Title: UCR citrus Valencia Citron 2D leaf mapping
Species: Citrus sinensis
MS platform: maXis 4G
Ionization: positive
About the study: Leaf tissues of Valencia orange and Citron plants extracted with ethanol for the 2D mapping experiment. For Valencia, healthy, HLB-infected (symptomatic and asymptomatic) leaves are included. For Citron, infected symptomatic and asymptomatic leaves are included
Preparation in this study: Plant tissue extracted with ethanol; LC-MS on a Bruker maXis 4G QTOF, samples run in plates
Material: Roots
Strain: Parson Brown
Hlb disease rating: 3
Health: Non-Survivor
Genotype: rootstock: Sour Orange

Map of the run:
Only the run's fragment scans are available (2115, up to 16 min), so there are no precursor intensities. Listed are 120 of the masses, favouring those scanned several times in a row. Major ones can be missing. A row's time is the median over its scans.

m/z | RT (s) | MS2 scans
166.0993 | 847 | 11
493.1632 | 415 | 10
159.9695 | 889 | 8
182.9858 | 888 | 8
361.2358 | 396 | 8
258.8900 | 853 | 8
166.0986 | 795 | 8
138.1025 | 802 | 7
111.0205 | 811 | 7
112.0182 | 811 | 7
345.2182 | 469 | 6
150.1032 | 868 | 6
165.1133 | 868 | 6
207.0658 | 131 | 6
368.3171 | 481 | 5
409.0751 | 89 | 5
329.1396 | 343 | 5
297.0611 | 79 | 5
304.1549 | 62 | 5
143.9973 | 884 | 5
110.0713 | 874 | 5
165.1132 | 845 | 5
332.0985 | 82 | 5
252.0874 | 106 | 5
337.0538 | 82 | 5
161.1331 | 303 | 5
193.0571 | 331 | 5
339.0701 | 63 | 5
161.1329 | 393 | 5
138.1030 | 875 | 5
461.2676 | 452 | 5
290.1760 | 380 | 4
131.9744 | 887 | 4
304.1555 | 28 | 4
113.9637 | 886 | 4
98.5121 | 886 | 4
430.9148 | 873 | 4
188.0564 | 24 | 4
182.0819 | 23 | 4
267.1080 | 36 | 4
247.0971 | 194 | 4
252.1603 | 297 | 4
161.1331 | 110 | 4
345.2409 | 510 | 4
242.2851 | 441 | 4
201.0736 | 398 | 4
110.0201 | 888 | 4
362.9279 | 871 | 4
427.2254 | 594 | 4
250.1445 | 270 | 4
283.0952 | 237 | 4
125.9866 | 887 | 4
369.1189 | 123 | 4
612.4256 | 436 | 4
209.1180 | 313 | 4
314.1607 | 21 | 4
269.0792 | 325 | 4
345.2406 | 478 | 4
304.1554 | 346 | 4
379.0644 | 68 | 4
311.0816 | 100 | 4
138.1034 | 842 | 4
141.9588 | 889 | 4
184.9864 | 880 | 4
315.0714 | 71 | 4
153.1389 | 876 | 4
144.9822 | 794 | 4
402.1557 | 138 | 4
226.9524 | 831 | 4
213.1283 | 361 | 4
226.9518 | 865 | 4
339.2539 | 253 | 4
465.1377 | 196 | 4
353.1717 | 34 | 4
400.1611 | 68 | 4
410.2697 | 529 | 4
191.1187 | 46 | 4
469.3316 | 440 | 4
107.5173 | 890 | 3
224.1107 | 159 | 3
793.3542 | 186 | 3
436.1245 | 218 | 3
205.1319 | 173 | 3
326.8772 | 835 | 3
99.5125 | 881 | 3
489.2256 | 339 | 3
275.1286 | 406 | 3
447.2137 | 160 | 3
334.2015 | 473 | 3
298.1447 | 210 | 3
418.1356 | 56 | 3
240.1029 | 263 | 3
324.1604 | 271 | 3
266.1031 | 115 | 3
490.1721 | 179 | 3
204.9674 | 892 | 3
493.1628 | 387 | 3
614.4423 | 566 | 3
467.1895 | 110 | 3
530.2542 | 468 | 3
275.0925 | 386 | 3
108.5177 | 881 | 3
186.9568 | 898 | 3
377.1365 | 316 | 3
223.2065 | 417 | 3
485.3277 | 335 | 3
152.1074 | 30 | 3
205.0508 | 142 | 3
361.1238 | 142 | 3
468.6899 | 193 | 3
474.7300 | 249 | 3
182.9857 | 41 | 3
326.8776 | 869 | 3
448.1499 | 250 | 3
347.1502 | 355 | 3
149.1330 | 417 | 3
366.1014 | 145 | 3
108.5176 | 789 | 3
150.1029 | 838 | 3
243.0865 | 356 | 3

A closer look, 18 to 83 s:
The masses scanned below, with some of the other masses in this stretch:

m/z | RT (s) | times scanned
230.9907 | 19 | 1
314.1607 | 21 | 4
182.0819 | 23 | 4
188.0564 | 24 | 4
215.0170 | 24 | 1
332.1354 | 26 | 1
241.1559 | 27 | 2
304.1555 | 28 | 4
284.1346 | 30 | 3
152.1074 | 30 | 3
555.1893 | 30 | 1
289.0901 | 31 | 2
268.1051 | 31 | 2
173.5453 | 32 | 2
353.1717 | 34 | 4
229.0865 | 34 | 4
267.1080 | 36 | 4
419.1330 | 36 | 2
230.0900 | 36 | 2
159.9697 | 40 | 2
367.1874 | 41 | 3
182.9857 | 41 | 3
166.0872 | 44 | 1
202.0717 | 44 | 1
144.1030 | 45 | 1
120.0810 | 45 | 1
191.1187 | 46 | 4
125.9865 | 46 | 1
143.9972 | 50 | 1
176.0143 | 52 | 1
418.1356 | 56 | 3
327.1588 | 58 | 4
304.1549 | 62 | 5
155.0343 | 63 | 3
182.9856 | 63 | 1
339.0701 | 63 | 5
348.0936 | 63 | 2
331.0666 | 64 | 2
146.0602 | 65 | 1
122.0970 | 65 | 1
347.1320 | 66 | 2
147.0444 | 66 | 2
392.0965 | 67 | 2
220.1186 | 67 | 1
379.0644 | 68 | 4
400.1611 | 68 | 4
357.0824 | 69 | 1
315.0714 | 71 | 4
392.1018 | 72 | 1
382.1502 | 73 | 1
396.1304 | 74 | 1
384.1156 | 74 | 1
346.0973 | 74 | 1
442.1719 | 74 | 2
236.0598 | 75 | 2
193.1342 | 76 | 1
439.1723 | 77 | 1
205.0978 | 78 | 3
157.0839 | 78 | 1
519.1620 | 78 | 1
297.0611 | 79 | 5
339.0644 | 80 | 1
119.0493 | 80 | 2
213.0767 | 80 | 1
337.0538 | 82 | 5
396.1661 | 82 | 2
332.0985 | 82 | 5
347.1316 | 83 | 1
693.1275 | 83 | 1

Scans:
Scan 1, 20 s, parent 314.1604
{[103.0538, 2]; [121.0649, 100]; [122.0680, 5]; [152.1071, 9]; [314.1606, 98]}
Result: The ion is C15H24NO6+. Confidence 0.99.
Peak formulas, by exact mass: 121.0649 = C8H9O+; 152.1071 = C9H14NO+; 314.1606 = C15H24NO6+ (precursor)

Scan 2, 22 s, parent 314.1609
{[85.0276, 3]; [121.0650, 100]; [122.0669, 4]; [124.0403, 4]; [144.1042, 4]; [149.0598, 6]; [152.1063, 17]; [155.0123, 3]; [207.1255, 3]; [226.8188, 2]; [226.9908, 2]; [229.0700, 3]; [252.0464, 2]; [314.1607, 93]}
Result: Likely formula C15H23NO6 ([M+H]+, ion C15H24NO6+). Confidence 0.93.
Ranked candidates for C15H23NO6 [M+H]+: 23% CNCCc1ccc(OC2OC(CO)C(O)C(O)C2O)cc1 (in silico); 77% something else
Peak formulas, by exact mass: 121.0650 = C8H9O+; 124.0403 = C6H6NO2+; 149.0598 = C9H9O2+; 152.1063 = C9H14NO+; 314.1607 = C15H24NO6+ (precursor)

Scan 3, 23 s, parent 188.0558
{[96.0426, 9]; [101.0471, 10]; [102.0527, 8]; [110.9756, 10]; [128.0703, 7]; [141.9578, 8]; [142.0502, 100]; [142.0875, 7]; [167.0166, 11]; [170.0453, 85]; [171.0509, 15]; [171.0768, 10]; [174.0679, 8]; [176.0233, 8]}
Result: Likely formula C7H9NO5 ([M+H]+, ion C7H10NO5+). Confidence 0.90.
Ranked candidates for C7H9NO5 [M+H]+: 14% 2-[2-(methylamino)-2-oxoethylidene]butanedioic acid, CNC(=O)C=C(CC(=O)O)C(=O)O; 6% 4-hydroxy-2,3,4,5-tetrahydropyridine-2,6-dicarboxylic acid, O=C(O)C1=NC(C(=O)O)CC(O)C1; 4% 2-[[formyl(methyl)amino]methylidene]butanedioic acid, CN(C=O)C=C(CC(=O)O)C(=O)O; 76% something else
Peak formulas, by exact mass: 142.0502 = C6H8NO3+ (loss of CH2O2); 170.0453 = C7H8NO4+ (loss of H2O)

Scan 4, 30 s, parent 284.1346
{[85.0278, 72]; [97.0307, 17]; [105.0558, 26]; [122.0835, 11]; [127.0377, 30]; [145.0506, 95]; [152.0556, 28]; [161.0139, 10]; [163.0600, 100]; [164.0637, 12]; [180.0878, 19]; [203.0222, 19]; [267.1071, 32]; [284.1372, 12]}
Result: The ion is C10H22NO8+. Confidence 0.99.
Peak formulas, by exact mass: 85.0278 = C4H5O2+; 105.0558 = C4H9O3+; 127.0377 = C6H7O3+; 145.0506 = C6H9O4+; 152.0556 = C4H10NO5+; 163.0600 = C6H11O5+; 180.0878 = C6H14NO5+; 267.1071 = C10H19O8+ (loss of NH3)

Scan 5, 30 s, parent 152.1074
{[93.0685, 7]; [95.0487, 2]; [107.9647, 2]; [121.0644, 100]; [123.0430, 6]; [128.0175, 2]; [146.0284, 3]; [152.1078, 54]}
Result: The ion is C9H14NO+. Confidence 1.00.
Peak formulas, by exact mass: 93.0685 = C7H9+ (loss of C2H5NO); 121.0644 = C8H9O+ (loss of CH5N); 152.1078 = C9H14NO+ (precursor)

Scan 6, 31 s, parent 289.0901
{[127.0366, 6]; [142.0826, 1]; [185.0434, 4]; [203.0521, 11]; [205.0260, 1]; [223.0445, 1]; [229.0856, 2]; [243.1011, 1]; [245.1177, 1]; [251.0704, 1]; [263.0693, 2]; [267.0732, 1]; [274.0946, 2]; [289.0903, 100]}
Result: Likely formula C10H18O8 ([M+Na]+, ion C10H18NaO8+). Confidence 0.93.
Ranked candidates for C10H18O8 [M+Na]+: 50% CC(C)(OC1OC(CO)C(O)C(O)C1O)C(=O)O; 50% something else
Peak formulas, by exact mass: 127.0366 = C4H8NaO3+; 203.0521 = C6H12NaO6+ (loss of C4H6O2); 223.0445 = C7H11O8+ (loss of C3H7Na); 289.0903 = C10H18NaO8+ (precursor)

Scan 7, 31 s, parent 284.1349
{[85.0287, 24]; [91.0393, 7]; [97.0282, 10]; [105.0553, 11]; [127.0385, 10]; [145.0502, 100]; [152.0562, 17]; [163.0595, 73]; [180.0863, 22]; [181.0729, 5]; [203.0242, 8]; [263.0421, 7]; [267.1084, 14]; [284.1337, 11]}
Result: Appears at about the same time as scan 6, and together they fit one molecule, C10H18O8, as [M+Na]+ there and [M+NH4]+ here. The ion is then C10H22NO8+.
Peak formulas, by exact mass: 85.0287 = C4H5O2+; 91.0393 = C3H7O3+; 97.0282 = C5H5O2+; 105.0553 = C4H9O3+; 127.0385 = C6H7O3+; 145.0502 = C6H9O4+; 152.0562 = C4H10NO5+; 163.0595 = C6H11O5+; 180.0863 = C6H14NO5+; 267.1084 = C10H19O8+ (loss of NH3); 284.1337 = C10H22NO8+ (precursor)

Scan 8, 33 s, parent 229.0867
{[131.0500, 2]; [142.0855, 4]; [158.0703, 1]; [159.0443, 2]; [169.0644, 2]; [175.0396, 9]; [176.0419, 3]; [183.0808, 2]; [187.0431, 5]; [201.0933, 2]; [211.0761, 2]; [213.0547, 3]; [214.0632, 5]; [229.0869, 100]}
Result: Likely formula C14H12O3 ([M+H]+, ion C14H13O3+). Confidence 0.94.
Ranked candidates for C14H12O3 [M+H]+: 19% Seselin, CC1(C)C=Cc2c(ccc3ccc(=O)oc23)O1; 11% Xanthyletin, CC1(C)C=Cc2cc3ccc(=O)oc3cc2O1; 70% something else
Peak formulas, by exact mass: 131.0500 = C9H7O+ (loss of C5H6O2); 159.0443 = C10H7O2+ (loss of C4H6O); 169.0644 = C12H9O+ (loss of C2H4O2); 175.0396 = C10H7O3+ (loss of C4H6); 183.0808 = C13H11O+ (loss of CH2O2); 211.0761 = C14H11O2+ (loss of H2O); 213.0547 = C13H9O3+ (loss of CH4); 229.0869 = C14H13O3+ (precursor)

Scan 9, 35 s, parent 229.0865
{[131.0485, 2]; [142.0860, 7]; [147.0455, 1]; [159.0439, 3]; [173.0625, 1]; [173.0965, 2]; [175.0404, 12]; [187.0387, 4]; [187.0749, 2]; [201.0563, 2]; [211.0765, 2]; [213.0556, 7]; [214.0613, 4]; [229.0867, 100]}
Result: Likely formula C14H12O3 ([M+H]+, ion C14H13O3+). Confidence 0.94.
Ranked candidates for C14H12O3 [M+H]+: 9% Seselin, CC1(C)C=Cc2c(ccc3ccc(=O)oc23)O1; 9% Xanthyletin, CC1(C)C=Cc2cc3ccc(=O)oc3cc2O1; 82% something else
Peak formulas, by exact mass: 131.0485 = C9H7O+ (loss of C5H6O2); 159.0439 = C10H7O2+ (loss of C4H6O); 173.0965 = C12H13O+ (loss of C2O2); 175.0404 = C10H7O3+ (loss of C4H6); 187.0387 = C11H7O3+ (loss of C3H6); 187.0749 = C12H11O2+ (loss of C2H2O); 211.0765 = C14H11O2+ (loss of H2O); 213.0556 = C13H9O3+ (loss of CH4); 229.0867 = C14H13O3+ (precursor)

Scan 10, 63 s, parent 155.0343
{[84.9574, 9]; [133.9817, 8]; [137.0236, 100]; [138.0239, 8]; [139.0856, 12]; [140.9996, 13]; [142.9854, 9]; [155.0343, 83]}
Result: Likely formula C7H6O4 ([M+H]+, ion C7H7O4+). Confidence 0.96.
Ranked candidates for C7H6O4 [M+H]+: 22% 2,6-Dihydroxybenzoic acid, O=C(O)c1c(O)cccc1O; 8% 2,5-dihydroxybenzoic acid, O=C(O)c1cc(O)ccc1O; 7% 2,3-Dihydroxybenzoic acid, O=C(O)c1cccc(O)c1O; 6% 2,4-Dihydroxybenzoic acid, O=C(O)c1ccc(O)cc1O; 57% something else
Peak formulas, by exact mass: 137.0236 = C7H5O3+ (loss of H2O); 155.0343 = C7H7O4+ (precursor)

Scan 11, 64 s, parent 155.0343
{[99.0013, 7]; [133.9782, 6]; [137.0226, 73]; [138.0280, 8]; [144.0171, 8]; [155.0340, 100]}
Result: Likely formula C7H6O4 ([M+H]+, ion C7H7O4+). Confidence 0.94.
Ranked candidates for C7H6O4 [M+H]+: 16% 2,4-Dihydroxybenzoic acid, O=C(O)c1ccc(O)cc1O; 8% 2,5-dihydroxybenzoic acid, O=C(O)c1cc(O)ccc1O; 8% 2,6-Dihydroxybenzoic acid, O=C(O)c1c(O)cccc1O; 6% 2,3-Dihydroxybenzoic acid, O=C(O)c1cccc(O)c1O; 62% something else
Peak formulas, by exact mass: 137.0226 = C7H5O3+ (loss of H2O); 155.0340 = C7H7O4+ (precursor)

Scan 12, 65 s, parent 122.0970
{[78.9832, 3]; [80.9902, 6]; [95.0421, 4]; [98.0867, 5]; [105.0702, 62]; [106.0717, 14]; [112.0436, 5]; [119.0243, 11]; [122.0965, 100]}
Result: The ion is C8H12N+. Confidence 0.99.
Peak formulas, by exact mass: 105.0702 = C8H9+ (loss of NH3); 122.0965 = C8H12N+ (precursor)

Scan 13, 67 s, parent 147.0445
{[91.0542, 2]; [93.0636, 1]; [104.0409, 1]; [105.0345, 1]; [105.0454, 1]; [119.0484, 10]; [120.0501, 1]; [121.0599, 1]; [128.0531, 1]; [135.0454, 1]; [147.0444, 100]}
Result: The ion is C9H7O2+. Confidence 1.00.
Peak formulas, by exact mass: 91.0542 = C7H7+ (loss of C2O2); 105.0345 = C7H5O+ (loss of C2H2O); 119.0484 = C8H7O+ (loss of CO); 147.0444 = C9H7O2+ (precursor)

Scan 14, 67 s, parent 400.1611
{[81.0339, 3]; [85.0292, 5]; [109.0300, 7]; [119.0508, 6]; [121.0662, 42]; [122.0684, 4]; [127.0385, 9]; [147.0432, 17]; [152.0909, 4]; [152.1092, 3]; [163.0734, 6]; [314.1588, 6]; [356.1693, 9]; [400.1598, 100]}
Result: Likely formula C18H25NO9 ([M+H]+, ion C18H26NO9+). This scan alone may not settle the call. Confidence 0.92.
Ranked candidates for C18H25NO9 [M+H]+: 20% CNCCc1ccc(OC2OC(COC(=O)CC(=O)O)C(O)C(O)C2O)cc1 (in silico); 80% something else
Peak formulas, by exact mass: 81.0339 = C5H5O+; 85.0292 = C4H5O2+; 121.0662 = C8H9O+; 127.0385 = C6H7O3+; 147.0432 = C9H7O2+; 152.0909 = C5H14NO4+; 314.1588 = C15H24NO6+ (loss of C3H2O3); 356.1693 = C17H26NO7+ (loss of CO2); 400.1598 = C18H26NO9+ (precursor)

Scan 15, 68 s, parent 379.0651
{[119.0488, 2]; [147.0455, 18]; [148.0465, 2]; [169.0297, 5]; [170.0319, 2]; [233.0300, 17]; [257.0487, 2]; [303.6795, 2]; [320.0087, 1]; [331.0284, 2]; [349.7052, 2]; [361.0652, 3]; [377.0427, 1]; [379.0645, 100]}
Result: Tentative composition C15H16NaO10+. This scan alone may not settle the call. Confidence 0.82.
Ranked candidates for C15H16O10 [M+Na]+: 15% Coumaroyl + C6H9O8, O=C(C=Cc1ccc(O)cc1)OC(C(=O)O)C(O)C(O)C(O)C(=O)O; 85% something else
Peak formulas, by exact mass: 119.0488 = C8H7O+; 233.0300 = C8H9O8+; 257.0487 = C7H13O10+; 379.0645 = C15H16NaO10+ (precursor)

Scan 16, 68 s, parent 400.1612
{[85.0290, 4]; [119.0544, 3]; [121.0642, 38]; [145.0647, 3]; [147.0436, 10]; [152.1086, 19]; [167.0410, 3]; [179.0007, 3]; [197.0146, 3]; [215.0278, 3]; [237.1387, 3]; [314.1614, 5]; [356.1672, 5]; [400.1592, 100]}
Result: Likely formula C18H25NO9 ([M+H]+, ion C18H26NO9+). Confidence 0.92. Likely class: Organooxygen compounds. This scan alone may not settle the call.
Ranked candidates for C18H25NO9 [M+H]+: 20% CNCCc1ccc(OC2OC(COC(=O)CC(=O)O)C(O)C(O)C2O)cc1 (in silico); 80% something else
Peak formulas, by exact mass: 85.0290 = C4H5O2+; 121.0642 = C8H9O+; 145.0647 = C10H9O+; 147.0436 = C9H7O2+; 314.1614 = C15H24NO6+ (loss of C3H2O3); 356.1672 = C17H26NO7+ (loss of CO2); 400.1592 = C18H26NO9+ (precursor)

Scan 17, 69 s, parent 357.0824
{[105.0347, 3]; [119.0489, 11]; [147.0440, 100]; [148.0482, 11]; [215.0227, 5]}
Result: Likely Coumaroyl + C6H9O8, O=C(C=Cc1ccc(O)cc1)OC(C(=O)O)C(O)C(O)C(O)C(=O)O (C15H16O10, [M+H]+). Confidence 0.80.
Ranked candidates for C15H16O10 [M+H]+: 80% Coumaroyl + C6H9O8, O=C(C=Cc1ccc(O)cc1)OC(C(=O)O)C(O)C(O)C(O)C(=O)O; 20% something else
Peak formulas, by exact mass: 119.0489 = C8H7O+ (piece *C=Cc1ccc(O)cc1); 147.0440 = C9H7O2+ coumaroyl acylium

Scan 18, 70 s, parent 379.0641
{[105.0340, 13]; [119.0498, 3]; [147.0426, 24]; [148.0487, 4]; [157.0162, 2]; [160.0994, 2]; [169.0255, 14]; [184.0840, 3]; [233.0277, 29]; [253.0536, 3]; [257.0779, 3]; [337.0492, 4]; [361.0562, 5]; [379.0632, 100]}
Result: Elutes with scan 17, and together they fit one molecule, C15H16O10, as [M+H]+ there and [M+Na]+ here. The ion is then C15H16NaO10+.
Ranked candidates for C15H16O10 [M+Na]+: 13% Coumaroyl + C6H9O8, O=C(C=Cc1ccc(O)cc1)OC(C(=O)O)C(O)C(O)C(O)C(=O)O; 87% something else
Peak formulas, by exact mass: 105.0340 = C7H5O+; 119.0498 = C8H7O+; 169.0255 = C9H6NaO2+; 257.0779 = C13H14NaO4+; 379.0632 = C15H16NaO10+ (precursor)

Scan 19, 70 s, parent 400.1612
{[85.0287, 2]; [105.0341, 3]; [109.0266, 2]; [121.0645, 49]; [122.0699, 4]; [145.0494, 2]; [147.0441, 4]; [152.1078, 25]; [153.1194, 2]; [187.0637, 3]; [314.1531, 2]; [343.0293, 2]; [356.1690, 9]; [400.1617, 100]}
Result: Likely formula C18H25NO9 ([M+H]+, ion C18H26NO9+). Confidence 0.95.
Ranked candidates for C18H25NO9 [M+H]+: 22% CNCCc1ccc(OC2OC(COC(=O)CC(=O)O)C(O)C(O)C2O)cc1 (in silico); 78% something else
Peak formulas, by exact mass: 85.0287 = C4H5O2+; 105.0341 = C7H5O+; 121.0645 = C8H9O+; 145.0494 = C6H9O4+; 147.0441 = C9H7O2+; 152.1078 = C9H14NO+; 356.1690 = C17H26NO7+ (loss of CO2); 400.1617 = C18H26NO9+ (precursor)

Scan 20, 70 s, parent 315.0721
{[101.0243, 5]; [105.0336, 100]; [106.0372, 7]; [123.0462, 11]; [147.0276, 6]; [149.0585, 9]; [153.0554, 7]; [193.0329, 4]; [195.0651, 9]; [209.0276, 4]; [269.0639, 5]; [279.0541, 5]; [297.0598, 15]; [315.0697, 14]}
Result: [M+H]+ of C13H14O9; best candidate, uncertain: 2-benzoyloxy-3,4,5-trihydroxyhexanedioic acid, O=C(OC(C(=O)O)C(O)C(O)C(O)C(=O)O)c1ccccc1. Confidence 0.61.
Ranked candidates for C13H14O9 [M+H]+: 61% 2-benzoyloxy-3,4,5-trihydroxyhexanedioic acid, O=C(OC(C(=O)O)C(O)C(O)C(O)C(=O)O)c1ccccc1; 39% something else
Peak formulas, by exact mass: 101.0243 = C4H5O3+; 105.0336 = C7H5O+; 147.0276 = C5H7O5+; 149.0585 = C9H9O2+; 153.0554 = C8H9O3+; 195.0651 = C10H11O4+; 269.0639 = C12H13O7+ (loss of CH2O2); 297.0598 = C13H13O8+ (loss of H2O); 315.0697 = C13H15O9+ (precursor)

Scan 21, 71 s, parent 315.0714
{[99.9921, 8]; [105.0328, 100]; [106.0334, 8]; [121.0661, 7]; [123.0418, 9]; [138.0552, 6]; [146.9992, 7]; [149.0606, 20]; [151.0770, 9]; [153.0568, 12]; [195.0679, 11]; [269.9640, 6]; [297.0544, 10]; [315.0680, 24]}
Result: [M+H]+ of C13H14O9; best candidate, uncertain: 2-benzoyloxy-3,4,5-trihydroxyhexanedioic acid, O=C(OC(C(=O)O)C(O)C(O)C(O)C(=O)O)c1ccccc1. This scan alone may not settle the call. Confidence 0.59.
Ranked candidates for C13H14O9 [M+H]+: 59% 2-benzoyloxy-3,4,5-trihydroxyhexanedioic acid, O=C(OC(C(=O)O)C(O)C(O)C(O)C(=O)O)c1ccccc1; 41% something else
Peak formulas, by exact mass: 105.0328 = C7H5O+; 121.0661 = C8H9O+; 149.0606 = C9H9O2+; 315.0680 = C13H15O9+ (precursor)

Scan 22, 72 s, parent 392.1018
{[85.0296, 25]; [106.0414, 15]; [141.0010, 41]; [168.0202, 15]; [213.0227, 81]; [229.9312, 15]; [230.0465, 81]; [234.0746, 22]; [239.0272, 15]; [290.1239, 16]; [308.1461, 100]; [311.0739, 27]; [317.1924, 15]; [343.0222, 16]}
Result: Neutral losses: C6H10O5 to 230.0465. Low-mass fragments fit 85.0296 C4H5O2+.

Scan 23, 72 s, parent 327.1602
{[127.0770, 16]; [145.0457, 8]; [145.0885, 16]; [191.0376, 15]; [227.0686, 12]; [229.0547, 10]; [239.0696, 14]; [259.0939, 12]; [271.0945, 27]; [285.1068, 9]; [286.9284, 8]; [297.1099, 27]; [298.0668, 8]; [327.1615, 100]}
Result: Tentative composition C20H23O4+.

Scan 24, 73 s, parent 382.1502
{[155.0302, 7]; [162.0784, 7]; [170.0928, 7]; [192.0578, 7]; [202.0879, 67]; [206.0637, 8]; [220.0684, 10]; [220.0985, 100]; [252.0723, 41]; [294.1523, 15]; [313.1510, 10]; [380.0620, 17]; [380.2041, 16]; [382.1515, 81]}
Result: The ion is C18H24NO8+. This ion alone may not settle the call. Confidence 0.94.
Peak formulas, by exact mass: 202.0879 = C12H12NO2+; 220.0985 = C12H14NO3+; 252.0723 = C8H14NO8+; 382.1515 = C18H24NO8+ (precursor)

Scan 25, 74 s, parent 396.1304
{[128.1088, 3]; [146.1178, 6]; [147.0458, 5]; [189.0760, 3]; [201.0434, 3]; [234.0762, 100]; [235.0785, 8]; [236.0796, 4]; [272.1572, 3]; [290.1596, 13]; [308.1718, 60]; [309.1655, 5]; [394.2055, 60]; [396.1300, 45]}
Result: The ion is C18H22NO9+. This scan alone may not settle the call.

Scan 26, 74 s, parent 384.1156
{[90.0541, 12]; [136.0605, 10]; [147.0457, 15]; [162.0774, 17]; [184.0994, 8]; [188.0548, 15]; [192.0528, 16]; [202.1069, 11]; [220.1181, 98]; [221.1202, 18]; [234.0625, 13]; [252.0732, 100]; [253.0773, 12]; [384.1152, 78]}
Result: Likely S-N6-succinyladenosine, O=C(O)CC(Nc1ncnc2c1ncn2C1OC(CO)C(O)C1O)C(=O)O (C14H17N5O8, [M+H]+). Confidence 0.73.
Ranked candidates for C14H17N5O8 [M+H]+: 73% S-N6-succinyladenosine, O=C(O)CC(Nc1ncnc2c1ncn2C1OC(CO)C(O)C1O)C(=O)O; 27% something else
Peak formulas, by exact mass: 90.0541 = C3H8NO2+; 252.0732 = C9H10N5O4+ (piece *n1cnc2c(NC(CC(=O)O)C(=O)O)ncnc21); 384.1152 = C14H18N5O8+ (precursor)

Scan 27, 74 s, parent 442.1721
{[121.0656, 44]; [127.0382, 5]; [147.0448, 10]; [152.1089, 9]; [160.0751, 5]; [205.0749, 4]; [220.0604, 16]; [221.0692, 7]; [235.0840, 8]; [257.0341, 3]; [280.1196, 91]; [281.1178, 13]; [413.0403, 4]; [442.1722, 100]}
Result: Neutral losses: C6H10O5 to 280.1196. Low-mass fragments fit 121.0656 C8H9O+.

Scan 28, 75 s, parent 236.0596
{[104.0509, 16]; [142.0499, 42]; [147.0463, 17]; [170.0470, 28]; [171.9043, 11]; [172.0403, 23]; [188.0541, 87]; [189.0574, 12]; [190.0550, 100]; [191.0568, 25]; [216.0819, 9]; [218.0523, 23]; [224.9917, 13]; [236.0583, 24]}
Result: Tentative composition C8H14NO5S+.

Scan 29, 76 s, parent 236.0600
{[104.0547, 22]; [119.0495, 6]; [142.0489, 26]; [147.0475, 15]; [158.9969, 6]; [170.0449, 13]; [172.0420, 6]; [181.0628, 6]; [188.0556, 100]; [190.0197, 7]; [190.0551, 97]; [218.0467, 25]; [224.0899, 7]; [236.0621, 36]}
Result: Likely formula C8H13NO5S ([M+H]+, ion C8H14NO5S+). Confidence 0.72. Likely class: Carboxylic acids and derivatives.
Peak formulas, by exact mass: 119.0495 = C8H7O+; 142.0489 = C6H8NO3+ (loss of C2H6O2S); 147.0475 = C6H11O2S+ (loss of C2H3NO3); 170.0449 = C7H8NO4+; 172.0420 = C7H10NO2S+ (loss of CH2O2 + H2O); 188.0556 = C7H10NO5+ (loss of CH4S); 218.0467 = C8H12NO4S+ (loss of H2O)

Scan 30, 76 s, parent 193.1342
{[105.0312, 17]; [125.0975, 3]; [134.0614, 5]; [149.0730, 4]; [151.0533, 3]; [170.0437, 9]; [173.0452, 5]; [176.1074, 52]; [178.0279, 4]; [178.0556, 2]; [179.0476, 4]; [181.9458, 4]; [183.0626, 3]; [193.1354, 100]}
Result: Neutral losses: NH3 to 176.1074. Low-mass fragments fit 125.0975 C8H13O+.

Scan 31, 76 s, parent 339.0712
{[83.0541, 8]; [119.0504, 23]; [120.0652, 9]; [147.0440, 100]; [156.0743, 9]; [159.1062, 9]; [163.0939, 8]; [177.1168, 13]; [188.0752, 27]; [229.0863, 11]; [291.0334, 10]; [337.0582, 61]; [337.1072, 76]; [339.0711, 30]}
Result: Tentative composition C15H15O9+. This scan alone may not settle the call.

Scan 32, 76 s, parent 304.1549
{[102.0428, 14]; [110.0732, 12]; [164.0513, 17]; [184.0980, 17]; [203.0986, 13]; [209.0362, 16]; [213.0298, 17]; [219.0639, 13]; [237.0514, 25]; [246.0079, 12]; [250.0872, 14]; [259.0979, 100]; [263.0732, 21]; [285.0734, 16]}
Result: Tentative composition C17H22NO4+. This scan alone may not settle the call. Much of the strong signal is not assigned to this ion.

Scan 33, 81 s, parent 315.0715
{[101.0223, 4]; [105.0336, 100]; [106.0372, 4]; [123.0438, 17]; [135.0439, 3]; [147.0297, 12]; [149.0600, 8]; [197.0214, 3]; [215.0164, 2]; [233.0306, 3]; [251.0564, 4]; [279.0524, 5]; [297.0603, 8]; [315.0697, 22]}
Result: [M+H]+ of C13H14O9; best candidate, uncertain: 2-benzoyloxy-3,4,5-trihydroxyhexanedioic acid, O=C(OC(C(=O)O)C(O)C(O)C(O)C(=O)O)c1ccccc1. Confidence 0.63.
Ranked candidates for C13H14O9 [M+H]+: 63% 2-benzoyloxy-3,4,5-trihydroxyhexanedioic acid, O=C(OC(C(=O)O)C(O)C(O)C(O)C(=O)O)c1ccccc1; 37% something else
Peak formulas, by exact mass: 105.0336 = C7H5O+; 123.0438 = C7H7O2+; 147.0297 = C5H7O5+; 149.0600 = C9H9O2+; 251.0564 = C12H11O6+ (loss of CH2O2 + H2O); 297.0603 = C13H13O8+ (loss of H2O); 315.0697 = C13H15O9+ (precursor)

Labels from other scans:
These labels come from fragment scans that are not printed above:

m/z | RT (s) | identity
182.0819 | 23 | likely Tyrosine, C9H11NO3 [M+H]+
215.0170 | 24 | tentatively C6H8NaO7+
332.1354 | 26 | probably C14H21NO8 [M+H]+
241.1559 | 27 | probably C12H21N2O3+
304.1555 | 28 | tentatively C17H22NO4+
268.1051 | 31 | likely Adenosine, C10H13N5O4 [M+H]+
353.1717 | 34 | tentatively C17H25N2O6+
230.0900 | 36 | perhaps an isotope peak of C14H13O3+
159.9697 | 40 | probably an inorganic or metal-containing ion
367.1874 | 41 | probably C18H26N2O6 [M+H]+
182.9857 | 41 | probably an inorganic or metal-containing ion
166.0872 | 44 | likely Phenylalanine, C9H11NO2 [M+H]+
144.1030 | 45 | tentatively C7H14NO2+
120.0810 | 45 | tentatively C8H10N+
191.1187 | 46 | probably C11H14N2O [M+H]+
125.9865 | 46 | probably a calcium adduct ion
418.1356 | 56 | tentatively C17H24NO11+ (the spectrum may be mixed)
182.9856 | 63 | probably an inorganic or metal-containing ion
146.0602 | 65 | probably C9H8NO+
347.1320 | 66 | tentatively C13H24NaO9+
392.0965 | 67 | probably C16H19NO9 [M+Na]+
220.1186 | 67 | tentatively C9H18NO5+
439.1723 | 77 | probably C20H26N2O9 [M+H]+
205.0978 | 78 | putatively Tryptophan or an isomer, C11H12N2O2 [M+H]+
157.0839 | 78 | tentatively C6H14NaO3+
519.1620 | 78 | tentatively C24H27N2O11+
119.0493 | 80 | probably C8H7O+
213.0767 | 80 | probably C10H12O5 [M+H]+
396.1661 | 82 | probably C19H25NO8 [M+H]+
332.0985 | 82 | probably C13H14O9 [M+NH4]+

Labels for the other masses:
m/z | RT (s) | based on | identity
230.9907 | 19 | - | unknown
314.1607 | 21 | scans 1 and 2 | probably C15H23NO6 [M+H]+
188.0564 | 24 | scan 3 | probably C7H9NO5 [M+H]+
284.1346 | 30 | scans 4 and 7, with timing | probably [M+NH4]+ of the molecule that gives 289.0901 (C10H18O8)
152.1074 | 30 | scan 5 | C9H14NO+
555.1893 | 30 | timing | probably [2M+Na]+ of the molecule that gives 289.0901 (C10H18O8)
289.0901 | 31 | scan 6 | probably C10H18O8 [M+Na]+
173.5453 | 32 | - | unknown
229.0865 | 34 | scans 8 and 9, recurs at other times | probably C14H12O3 [M+H]+ (perhaps background, or a peak's tail)
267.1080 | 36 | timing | probably [M+H]+ of the molecule that gives 289.0901 (C10H18O8)
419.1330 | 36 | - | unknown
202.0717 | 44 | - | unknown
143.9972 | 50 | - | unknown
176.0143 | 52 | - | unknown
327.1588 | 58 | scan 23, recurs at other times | tentatively C20H23O4+ (perhaps background, or a peak's tail)
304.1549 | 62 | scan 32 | tentatively C17H22NO4+ (the spectrum may be mixed)
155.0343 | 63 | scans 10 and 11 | probably C7H6O4 [M+H]+
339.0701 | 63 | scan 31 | tentatively C15H15O9+
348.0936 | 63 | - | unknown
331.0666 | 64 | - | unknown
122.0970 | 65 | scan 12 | C8H12N+
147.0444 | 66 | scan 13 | C9H7O2+
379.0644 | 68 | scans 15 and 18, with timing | probably [M+Na]+ of the molecule that gives 357.0824 (likely Coumaroyl + C6H9O8)
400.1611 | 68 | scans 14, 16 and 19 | probably C18H25NO9 [M+H]+
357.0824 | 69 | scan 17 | likely Coumaroyl + C6H9O8, C15H16O10 [M+H]+
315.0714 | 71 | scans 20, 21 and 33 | tentatively 2-benzoyloxy-3,4,5-trihydroxyhexanedioic acid, C13H14O9 [M+H]+
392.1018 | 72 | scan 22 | unknown
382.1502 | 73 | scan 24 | probably C18H24NO8+
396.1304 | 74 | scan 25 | probably C18H22NO9+
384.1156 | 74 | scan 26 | likely S-N6-succinyladenosine, C14H17N5O8 [M+H]+
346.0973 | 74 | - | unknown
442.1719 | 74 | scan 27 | unknown
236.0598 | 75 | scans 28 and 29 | probably C8H13NO5S [M+H]+
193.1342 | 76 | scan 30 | unknown
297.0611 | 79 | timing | probably [M+H-H2O]+ of the molecule that gives 332.0985 (C13H14O9)
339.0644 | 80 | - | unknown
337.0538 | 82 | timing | probably [M+Na]+ of the molecule that gives 332.0985 (C13H14O9)
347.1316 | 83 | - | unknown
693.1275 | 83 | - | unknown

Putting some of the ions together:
- At 31 s, 4 masses probably come from one molecule, C10H18O8: 289.0901 [M+Na]+, 267.1080 [M+H]+, 284.1346 [M+NH4]+ and 555.1893 [2M+Na]+.
- At 69 s, 2 masses probably come from one molecule, likely Coumaroyl + C6H9O8 (C15H16O10): 357.0824 [M+H]+ and 379.0644 [M+Na]+.
- At 82 s, 3 masses probably come from one molecule, C13H14O9: 332.0985 [M+NH4]+, 337.0538 [M+Na]+ and 297.0611 [M+H-H2O]+.